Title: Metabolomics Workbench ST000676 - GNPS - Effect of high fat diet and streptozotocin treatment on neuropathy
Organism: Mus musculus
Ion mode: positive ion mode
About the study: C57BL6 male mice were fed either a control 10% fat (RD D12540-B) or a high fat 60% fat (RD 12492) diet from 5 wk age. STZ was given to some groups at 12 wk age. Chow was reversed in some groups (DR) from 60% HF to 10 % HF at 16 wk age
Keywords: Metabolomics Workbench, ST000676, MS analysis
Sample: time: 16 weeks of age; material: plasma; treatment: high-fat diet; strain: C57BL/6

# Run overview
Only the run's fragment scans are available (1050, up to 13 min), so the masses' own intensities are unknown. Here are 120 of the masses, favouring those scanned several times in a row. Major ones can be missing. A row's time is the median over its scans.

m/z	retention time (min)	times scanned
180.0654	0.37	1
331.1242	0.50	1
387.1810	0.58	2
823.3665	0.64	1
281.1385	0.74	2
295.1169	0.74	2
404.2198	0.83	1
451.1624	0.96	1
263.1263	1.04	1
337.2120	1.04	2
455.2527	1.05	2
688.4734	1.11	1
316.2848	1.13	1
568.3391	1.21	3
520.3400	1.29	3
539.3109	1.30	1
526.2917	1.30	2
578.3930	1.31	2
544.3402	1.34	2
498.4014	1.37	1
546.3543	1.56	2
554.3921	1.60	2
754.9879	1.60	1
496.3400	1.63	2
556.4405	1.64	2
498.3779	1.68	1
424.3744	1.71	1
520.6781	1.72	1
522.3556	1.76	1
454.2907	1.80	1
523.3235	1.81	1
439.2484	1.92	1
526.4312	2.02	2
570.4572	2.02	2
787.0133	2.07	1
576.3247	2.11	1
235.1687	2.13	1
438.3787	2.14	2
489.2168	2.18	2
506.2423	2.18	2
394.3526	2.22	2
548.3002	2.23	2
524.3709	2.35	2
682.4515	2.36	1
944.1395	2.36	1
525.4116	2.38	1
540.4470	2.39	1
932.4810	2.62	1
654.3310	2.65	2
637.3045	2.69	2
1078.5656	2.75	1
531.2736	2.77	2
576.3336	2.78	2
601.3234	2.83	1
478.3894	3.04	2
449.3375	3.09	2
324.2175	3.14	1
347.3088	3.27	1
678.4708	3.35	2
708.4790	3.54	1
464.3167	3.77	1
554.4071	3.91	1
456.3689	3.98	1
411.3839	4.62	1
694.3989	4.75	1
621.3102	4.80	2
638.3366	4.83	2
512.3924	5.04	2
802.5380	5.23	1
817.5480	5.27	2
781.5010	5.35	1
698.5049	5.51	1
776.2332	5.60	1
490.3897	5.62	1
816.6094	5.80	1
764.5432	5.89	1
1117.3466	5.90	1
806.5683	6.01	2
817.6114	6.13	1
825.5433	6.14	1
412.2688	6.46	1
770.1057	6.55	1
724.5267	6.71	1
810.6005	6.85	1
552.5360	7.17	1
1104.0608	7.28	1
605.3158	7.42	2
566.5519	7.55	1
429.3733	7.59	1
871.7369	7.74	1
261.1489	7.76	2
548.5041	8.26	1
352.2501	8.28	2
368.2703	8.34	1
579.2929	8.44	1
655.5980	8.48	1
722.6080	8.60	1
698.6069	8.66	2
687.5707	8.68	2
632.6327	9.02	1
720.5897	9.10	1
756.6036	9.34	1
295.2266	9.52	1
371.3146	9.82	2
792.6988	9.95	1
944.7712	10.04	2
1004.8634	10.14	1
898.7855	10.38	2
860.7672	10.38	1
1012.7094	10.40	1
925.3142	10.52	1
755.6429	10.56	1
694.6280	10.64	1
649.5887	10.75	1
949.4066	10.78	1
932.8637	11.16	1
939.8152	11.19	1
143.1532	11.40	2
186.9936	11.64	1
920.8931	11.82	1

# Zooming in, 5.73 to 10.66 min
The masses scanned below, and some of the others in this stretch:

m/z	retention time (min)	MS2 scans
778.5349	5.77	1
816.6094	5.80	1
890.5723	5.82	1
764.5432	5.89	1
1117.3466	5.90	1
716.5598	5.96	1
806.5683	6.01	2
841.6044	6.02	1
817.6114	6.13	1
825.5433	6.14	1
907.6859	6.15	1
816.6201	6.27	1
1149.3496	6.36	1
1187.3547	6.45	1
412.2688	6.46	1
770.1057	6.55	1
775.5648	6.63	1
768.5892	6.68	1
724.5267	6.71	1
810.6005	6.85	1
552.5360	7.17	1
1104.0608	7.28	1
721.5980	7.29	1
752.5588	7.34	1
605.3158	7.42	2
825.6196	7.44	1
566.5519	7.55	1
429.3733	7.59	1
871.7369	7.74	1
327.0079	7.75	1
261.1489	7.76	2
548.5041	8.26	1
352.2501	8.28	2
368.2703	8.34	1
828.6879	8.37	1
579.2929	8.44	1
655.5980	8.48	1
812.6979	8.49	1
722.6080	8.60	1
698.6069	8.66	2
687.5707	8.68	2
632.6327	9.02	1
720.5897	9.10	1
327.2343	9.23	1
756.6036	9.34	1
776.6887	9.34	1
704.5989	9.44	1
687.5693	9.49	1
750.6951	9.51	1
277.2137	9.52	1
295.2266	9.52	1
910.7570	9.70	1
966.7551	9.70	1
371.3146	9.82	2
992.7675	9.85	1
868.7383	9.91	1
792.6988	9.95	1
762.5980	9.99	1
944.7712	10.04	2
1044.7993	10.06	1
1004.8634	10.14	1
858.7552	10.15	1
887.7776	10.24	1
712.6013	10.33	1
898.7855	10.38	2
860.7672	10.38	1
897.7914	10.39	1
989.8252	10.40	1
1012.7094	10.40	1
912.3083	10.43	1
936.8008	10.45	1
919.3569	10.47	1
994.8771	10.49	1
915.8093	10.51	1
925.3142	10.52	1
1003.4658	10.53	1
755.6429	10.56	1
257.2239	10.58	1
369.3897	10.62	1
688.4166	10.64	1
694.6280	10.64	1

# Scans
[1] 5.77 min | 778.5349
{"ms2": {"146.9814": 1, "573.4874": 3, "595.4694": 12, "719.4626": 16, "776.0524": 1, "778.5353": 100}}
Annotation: Mass differences fit C3H9N to 719.4626. Ion formula probably C42H78NNaO8P+. Confidence 0.51.

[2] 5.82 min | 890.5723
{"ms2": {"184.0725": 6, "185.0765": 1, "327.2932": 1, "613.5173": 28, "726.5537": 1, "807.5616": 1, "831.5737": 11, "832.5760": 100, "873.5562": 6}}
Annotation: The ion is C46H85NO13P+.

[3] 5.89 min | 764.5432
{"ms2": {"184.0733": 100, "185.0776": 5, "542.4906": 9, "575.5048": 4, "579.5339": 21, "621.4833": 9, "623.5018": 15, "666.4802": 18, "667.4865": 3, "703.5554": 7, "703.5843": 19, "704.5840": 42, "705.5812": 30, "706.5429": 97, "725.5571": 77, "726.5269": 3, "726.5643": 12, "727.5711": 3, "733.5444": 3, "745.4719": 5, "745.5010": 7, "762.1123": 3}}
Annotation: Assigned ions: 579.5339 C37H71O4+, 184.0733 C5H15NO4P+. [M+H]+ of PS 34:0, C40H78NO10P.

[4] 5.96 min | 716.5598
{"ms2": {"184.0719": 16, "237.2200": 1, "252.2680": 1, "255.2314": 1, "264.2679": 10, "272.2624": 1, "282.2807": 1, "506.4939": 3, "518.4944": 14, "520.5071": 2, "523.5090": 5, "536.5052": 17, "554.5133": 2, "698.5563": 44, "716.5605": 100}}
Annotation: Candidate ion formulas, none certain: C47H74NO4+ 0.22.

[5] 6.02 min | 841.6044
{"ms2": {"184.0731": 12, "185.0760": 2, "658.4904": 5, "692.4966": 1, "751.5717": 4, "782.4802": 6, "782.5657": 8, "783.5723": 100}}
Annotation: Assigned product ions: 782.5657 C44H81NO8P+, 184.0731 C5H15NO4P+. Probably PC 38:5;O, C46H82NO9P, as [M+NH4]+. Confidence 0.78.

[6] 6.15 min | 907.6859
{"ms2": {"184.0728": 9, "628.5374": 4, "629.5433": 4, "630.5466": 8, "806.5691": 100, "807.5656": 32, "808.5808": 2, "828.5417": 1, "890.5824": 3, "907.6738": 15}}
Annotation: Tentatively the lipid Hex2Cer 36:1;O2 (C48H91NO13, [M+NH4]+). Confidence 0.61.

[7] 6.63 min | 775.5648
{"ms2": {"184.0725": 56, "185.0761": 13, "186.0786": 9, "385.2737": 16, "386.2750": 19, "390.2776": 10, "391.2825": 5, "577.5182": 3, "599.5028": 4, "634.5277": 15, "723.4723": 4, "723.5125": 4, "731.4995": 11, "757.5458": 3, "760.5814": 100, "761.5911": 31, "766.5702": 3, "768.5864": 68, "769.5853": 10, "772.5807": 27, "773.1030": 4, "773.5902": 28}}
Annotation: Assigned ions: 731.4995 C38H72N2O9P+, 723.5125 C40H72N2O7P+, 184.0725 C5H15NO4P+. Ion formula probably C41H80N2O9P+.

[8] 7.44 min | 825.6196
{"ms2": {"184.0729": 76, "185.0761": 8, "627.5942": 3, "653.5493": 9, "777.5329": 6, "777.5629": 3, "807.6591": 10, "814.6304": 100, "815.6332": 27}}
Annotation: Ion formula probably C47H87NO8P+. The selected precursor is its M+1 isotope peak.

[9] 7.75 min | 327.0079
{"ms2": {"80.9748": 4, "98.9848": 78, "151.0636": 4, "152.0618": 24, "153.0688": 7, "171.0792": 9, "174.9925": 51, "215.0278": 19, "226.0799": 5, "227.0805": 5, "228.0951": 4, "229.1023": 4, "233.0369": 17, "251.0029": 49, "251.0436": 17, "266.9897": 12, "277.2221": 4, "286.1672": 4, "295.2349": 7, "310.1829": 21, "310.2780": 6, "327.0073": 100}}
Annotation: Ion formula probably C9H19Cl3O4P+. The call may need more than this one scan.

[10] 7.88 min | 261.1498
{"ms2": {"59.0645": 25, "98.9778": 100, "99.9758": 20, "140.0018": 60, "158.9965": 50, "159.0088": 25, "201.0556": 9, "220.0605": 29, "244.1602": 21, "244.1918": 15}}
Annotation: Ion formula probably C16H21O3+. May be an in-source fragment.

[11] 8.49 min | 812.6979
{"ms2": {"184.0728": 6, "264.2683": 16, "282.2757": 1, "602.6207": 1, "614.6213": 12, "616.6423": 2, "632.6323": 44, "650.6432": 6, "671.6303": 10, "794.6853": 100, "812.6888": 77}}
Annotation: Level 3: C48H93NO8 | [M+H]+ | HexCer 18:1;O2/24:0 or isomer. Double-bond positions are not determined.

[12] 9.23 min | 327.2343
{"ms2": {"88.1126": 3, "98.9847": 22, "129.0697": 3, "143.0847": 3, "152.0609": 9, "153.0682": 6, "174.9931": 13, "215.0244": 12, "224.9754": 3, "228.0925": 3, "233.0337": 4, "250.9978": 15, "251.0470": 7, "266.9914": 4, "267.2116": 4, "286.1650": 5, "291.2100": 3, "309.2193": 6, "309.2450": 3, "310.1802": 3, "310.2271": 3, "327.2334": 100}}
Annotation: Mass differences fit C2H4O2 to 267.2116. Ion formula probably C22H31O2+. This scan alone may not settle the call.

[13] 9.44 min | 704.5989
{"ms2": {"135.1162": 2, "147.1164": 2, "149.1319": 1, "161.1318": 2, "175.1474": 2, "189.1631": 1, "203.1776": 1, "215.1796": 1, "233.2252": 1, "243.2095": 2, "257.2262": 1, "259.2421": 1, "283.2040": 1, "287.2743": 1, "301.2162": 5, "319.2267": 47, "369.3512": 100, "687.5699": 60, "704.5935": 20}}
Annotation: Mass differences fit NH3 to 687.5699. Fragment formulas: 687.5699 C47H75O3+, 369.3512 C27H45+, 319.2267 C20H31O3+, 301.2162 C20H29O2+. Probably CE 20:5;O, C47H74O3, as [M+NH4]+. Confidence 0.88.

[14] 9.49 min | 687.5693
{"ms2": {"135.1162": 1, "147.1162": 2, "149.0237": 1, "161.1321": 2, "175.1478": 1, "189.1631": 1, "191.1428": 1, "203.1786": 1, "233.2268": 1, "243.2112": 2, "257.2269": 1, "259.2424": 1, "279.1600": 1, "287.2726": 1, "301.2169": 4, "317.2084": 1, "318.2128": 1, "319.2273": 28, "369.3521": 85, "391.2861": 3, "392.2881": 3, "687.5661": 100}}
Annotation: Appears at about the same time as scan 13, and together they fit one molecule, C47H74O3, as [M+NH4]+ there and [M+H]+ here. So this ion is probably C47H75O3+.

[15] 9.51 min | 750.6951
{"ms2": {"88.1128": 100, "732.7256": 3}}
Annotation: Ion formula probably C47H92NO5+. This scan alone may not settle the call. Confidence 0.85.

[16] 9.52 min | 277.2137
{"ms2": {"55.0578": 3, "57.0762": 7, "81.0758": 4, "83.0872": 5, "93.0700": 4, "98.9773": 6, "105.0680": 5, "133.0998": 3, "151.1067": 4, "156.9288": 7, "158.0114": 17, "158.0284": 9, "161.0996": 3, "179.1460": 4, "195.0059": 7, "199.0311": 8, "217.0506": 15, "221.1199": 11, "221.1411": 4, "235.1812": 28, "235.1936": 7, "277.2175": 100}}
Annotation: Ion formula probably C18H29O2+. This scan alone may not settle the call.

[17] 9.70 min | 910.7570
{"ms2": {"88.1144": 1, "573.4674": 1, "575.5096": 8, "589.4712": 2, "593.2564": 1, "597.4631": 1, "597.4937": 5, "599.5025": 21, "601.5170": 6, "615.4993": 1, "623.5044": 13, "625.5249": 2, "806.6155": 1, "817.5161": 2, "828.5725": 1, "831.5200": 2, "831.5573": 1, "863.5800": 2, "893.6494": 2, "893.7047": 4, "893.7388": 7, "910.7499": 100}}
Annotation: Ion formula probably C57H100NO7+. This scan alone may not settle the call. Confidence 0.90.

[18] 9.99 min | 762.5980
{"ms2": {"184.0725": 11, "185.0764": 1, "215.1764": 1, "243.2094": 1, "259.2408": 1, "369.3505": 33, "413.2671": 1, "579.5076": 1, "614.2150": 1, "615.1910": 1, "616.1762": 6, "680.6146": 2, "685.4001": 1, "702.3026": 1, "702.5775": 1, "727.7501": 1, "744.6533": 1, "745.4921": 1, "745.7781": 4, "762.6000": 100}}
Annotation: Probably PC 34:0, C42H84NO8P, as [M+H]+. Confidence 0.78.

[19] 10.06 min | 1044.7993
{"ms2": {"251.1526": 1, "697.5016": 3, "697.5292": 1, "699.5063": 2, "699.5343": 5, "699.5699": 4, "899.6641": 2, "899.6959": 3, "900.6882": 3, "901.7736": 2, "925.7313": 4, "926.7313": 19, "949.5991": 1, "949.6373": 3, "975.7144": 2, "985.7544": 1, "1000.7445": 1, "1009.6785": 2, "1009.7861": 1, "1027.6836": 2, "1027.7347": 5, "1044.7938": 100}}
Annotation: Ion formula probably C69H106NO6+.

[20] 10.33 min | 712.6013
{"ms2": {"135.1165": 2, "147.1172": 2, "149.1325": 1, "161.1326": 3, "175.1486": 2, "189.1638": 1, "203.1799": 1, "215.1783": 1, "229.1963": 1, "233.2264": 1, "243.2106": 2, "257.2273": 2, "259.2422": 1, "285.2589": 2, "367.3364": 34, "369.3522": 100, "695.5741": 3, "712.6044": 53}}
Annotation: Assigned product ions: 369.3522 C27H45+, 367.3364 C27H43+. Ion formula probably C49H78NO2+. Confidence 0.62.

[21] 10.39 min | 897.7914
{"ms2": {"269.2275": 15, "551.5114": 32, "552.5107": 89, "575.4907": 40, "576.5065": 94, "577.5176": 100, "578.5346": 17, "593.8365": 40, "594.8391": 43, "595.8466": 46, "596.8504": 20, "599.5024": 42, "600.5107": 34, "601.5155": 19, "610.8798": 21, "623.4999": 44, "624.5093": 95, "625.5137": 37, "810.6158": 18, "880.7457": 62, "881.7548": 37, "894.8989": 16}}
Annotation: Fragment formulas: 881.7548 C57H101O6+, 601.5155 C39H69O4+, 599.5024 C39H67O4+, 577.5176 C37H69O4+. Ion formula probably C58H105O6+.

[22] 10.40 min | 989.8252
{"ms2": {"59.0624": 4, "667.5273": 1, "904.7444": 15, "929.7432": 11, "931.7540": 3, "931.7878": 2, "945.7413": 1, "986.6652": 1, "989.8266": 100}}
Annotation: The ion is C63H109N2O6+. This ion alone may not settle the call. Confidence 0.93.

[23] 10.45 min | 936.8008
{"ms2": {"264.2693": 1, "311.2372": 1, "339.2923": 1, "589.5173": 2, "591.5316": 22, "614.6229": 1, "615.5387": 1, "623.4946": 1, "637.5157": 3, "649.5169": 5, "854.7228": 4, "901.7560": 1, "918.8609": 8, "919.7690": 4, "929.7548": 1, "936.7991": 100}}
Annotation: Assigned product ions: 649.5169 C43H69O4+, 591.5316 C38H71O4+. [M+NH4]+ of TG 57:7, C60H102O6 (rule-based lipid annotation). Sum composition; the individual chains are not resolved.

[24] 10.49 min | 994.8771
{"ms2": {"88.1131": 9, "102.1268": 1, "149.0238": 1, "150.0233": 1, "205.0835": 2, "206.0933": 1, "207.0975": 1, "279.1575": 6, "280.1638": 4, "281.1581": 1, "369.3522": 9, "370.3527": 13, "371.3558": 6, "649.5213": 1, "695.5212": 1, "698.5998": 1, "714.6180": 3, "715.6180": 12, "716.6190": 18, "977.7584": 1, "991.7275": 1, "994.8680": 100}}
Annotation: Small ions: 102.1268 C6H16N+, 88.1131 C5H14N+.

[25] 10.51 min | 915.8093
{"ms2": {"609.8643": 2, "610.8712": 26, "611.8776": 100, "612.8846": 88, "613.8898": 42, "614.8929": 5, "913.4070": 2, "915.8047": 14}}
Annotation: Ion formula probably C57H107N2O6+. This ion alone may not settle the call. Much of the strong signal is not assigned to this ion.

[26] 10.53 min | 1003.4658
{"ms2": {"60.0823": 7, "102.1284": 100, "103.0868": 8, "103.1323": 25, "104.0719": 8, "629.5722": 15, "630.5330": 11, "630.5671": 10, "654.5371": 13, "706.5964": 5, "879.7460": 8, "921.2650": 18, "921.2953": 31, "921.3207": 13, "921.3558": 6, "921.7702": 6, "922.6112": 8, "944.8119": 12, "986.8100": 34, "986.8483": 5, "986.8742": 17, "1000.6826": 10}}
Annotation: Small ions: 103.0868 C4H11N2O+, 102.1284 C6H16N+.

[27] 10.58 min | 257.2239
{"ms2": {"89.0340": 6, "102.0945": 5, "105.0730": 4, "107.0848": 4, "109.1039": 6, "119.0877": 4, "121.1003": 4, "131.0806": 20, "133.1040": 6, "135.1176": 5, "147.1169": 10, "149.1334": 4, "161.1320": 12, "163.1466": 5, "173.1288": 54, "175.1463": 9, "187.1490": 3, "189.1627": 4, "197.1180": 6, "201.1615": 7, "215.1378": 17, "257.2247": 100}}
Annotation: Mass differences fit C4H8 to 201.1615. Small ions: 149.1334 C11H17+, 135.1176 C10H15+.

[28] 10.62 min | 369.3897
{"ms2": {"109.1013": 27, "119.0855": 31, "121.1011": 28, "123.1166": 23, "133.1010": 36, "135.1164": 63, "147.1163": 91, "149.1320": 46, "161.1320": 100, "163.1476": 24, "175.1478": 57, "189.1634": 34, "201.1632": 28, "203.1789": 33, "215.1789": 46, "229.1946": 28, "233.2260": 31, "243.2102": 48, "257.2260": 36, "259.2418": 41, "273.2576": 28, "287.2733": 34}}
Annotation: Small ions: 135.1164 C10H15+, 133.1010 C10H13+, 121.1011 C9H13+, 119.0855 C9H11+, 109.1013 C8H13+.

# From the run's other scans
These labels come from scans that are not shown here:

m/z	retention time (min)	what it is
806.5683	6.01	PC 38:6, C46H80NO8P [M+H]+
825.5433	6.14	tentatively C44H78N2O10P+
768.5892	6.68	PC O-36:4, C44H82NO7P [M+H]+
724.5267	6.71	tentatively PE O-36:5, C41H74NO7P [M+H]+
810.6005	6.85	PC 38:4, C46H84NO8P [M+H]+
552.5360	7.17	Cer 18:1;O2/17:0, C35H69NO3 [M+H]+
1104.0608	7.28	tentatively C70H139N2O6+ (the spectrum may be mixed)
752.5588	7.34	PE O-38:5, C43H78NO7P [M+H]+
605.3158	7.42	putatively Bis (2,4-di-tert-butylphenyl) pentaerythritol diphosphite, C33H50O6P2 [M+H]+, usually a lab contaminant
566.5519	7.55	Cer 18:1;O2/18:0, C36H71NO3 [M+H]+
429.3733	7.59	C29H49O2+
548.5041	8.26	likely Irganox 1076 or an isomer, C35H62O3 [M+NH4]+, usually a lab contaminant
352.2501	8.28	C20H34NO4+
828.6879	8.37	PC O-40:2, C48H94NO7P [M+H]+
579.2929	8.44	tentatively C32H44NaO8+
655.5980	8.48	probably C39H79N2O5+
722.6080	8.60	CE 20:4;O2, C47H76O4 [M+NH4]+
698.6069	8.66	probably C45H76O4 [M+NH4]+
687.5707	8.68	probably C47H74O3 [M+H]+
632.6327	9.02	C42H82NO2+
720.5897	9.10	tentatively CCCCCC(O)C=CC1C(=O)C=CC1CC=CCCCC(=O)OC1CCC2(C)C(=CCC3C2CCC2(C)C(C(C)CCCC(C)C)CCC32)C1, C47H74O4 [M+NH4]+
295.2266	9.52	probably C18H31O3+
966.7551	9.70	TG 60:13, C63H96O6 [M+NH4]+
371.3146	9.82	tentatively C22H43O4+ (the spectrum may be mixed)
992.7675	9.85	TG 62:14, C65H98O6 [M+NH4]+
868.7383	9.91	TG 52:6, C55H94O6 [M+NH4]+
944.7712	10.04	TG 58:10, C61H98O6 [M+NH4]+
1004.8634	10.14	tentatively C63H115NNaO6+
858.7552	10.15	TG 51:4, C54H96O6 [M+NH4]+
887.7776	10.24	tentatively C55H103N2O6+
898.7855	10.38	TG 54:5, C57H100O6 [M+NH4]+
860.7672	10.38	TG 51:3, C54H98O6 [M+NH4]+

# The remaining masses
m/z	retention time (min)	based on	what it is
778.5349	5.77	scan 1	tentatively C42H78NNaO8P+
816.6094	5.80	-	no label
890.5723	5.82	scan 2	probably C46H85NO13P+
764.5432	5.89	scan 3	likely PS 34:0, C40H78NO10P [M+H]+
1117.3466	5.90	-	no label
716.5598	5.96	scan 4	no label
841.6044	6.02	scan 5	likely PC 38:5;O, C46H82NO9P [M+NH4]+
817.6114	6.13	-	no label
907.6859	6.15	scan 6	tentatively Hex2Cer 36:1;O2, C48H91NO13 [M+NH4]+
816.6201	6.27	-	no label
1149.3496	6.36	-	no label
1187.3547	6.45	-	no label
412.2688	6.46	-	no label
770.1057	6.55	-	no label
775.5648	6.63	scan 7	tentatively C41H80N2O9P+
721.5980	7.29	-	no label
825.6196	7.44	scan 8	perhaps an isotope peak of C47H87NO8P+
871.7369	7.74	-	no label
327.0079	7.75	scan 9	tentatively C9H19Cl3O4P+
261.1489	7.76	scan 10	tentatively C16H21O3+
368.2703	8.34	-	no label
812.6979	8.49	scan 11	tentatively HexCer 18:1;O2/24:0 or an isomer, C48H93NO8 [M+H]+
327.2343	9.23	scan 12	tentatively C22H31O2+
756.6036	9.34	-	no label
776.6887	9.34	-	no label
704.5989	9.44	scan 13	likely CE 20:5;O, C47H74O3 [M+NH4]+
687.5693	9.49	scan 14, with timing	probably [M+H]+ of the molecule that gives 704.5989 (likely CE 20:5;O)
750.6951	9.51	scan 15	tentatively C47H92NO5+
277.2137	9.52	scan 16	tentatively C18H29O2+
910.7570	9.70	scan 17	tentatively C57H100NO7+
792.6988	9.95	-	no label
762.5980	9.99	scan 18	likely PC 34:0, C42H84NO8P [M+H]+
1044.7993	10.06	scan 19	tentatively C69H106NO6+
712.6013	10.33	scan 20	tentatively C49H78NO2+
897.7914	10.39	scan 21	tentatively C58H105O6+
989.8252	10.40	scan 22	probably C63H109N2O6+
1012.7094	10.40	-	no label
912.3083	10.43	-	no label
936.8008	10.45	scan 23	TG 57:7, C60H102O6 [M+NH4]+
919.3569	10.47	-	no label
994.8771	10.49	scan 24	no label
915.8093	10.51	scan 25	tentatively C57H107N2O6+ (the spectrum may be mixed)
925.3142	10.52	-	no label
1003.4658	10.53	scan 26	no label
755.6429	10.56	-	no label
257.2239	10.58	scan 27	no label
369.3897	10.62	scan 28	no label
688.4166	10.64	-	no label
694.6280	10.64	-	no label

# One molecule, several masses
- At 9.44 min, 2 masses probably come from one molecule, likely CE 20:5;O (C47H74O3): 704.5989 [M+NH4]+ and 687.5693 [M+H]+.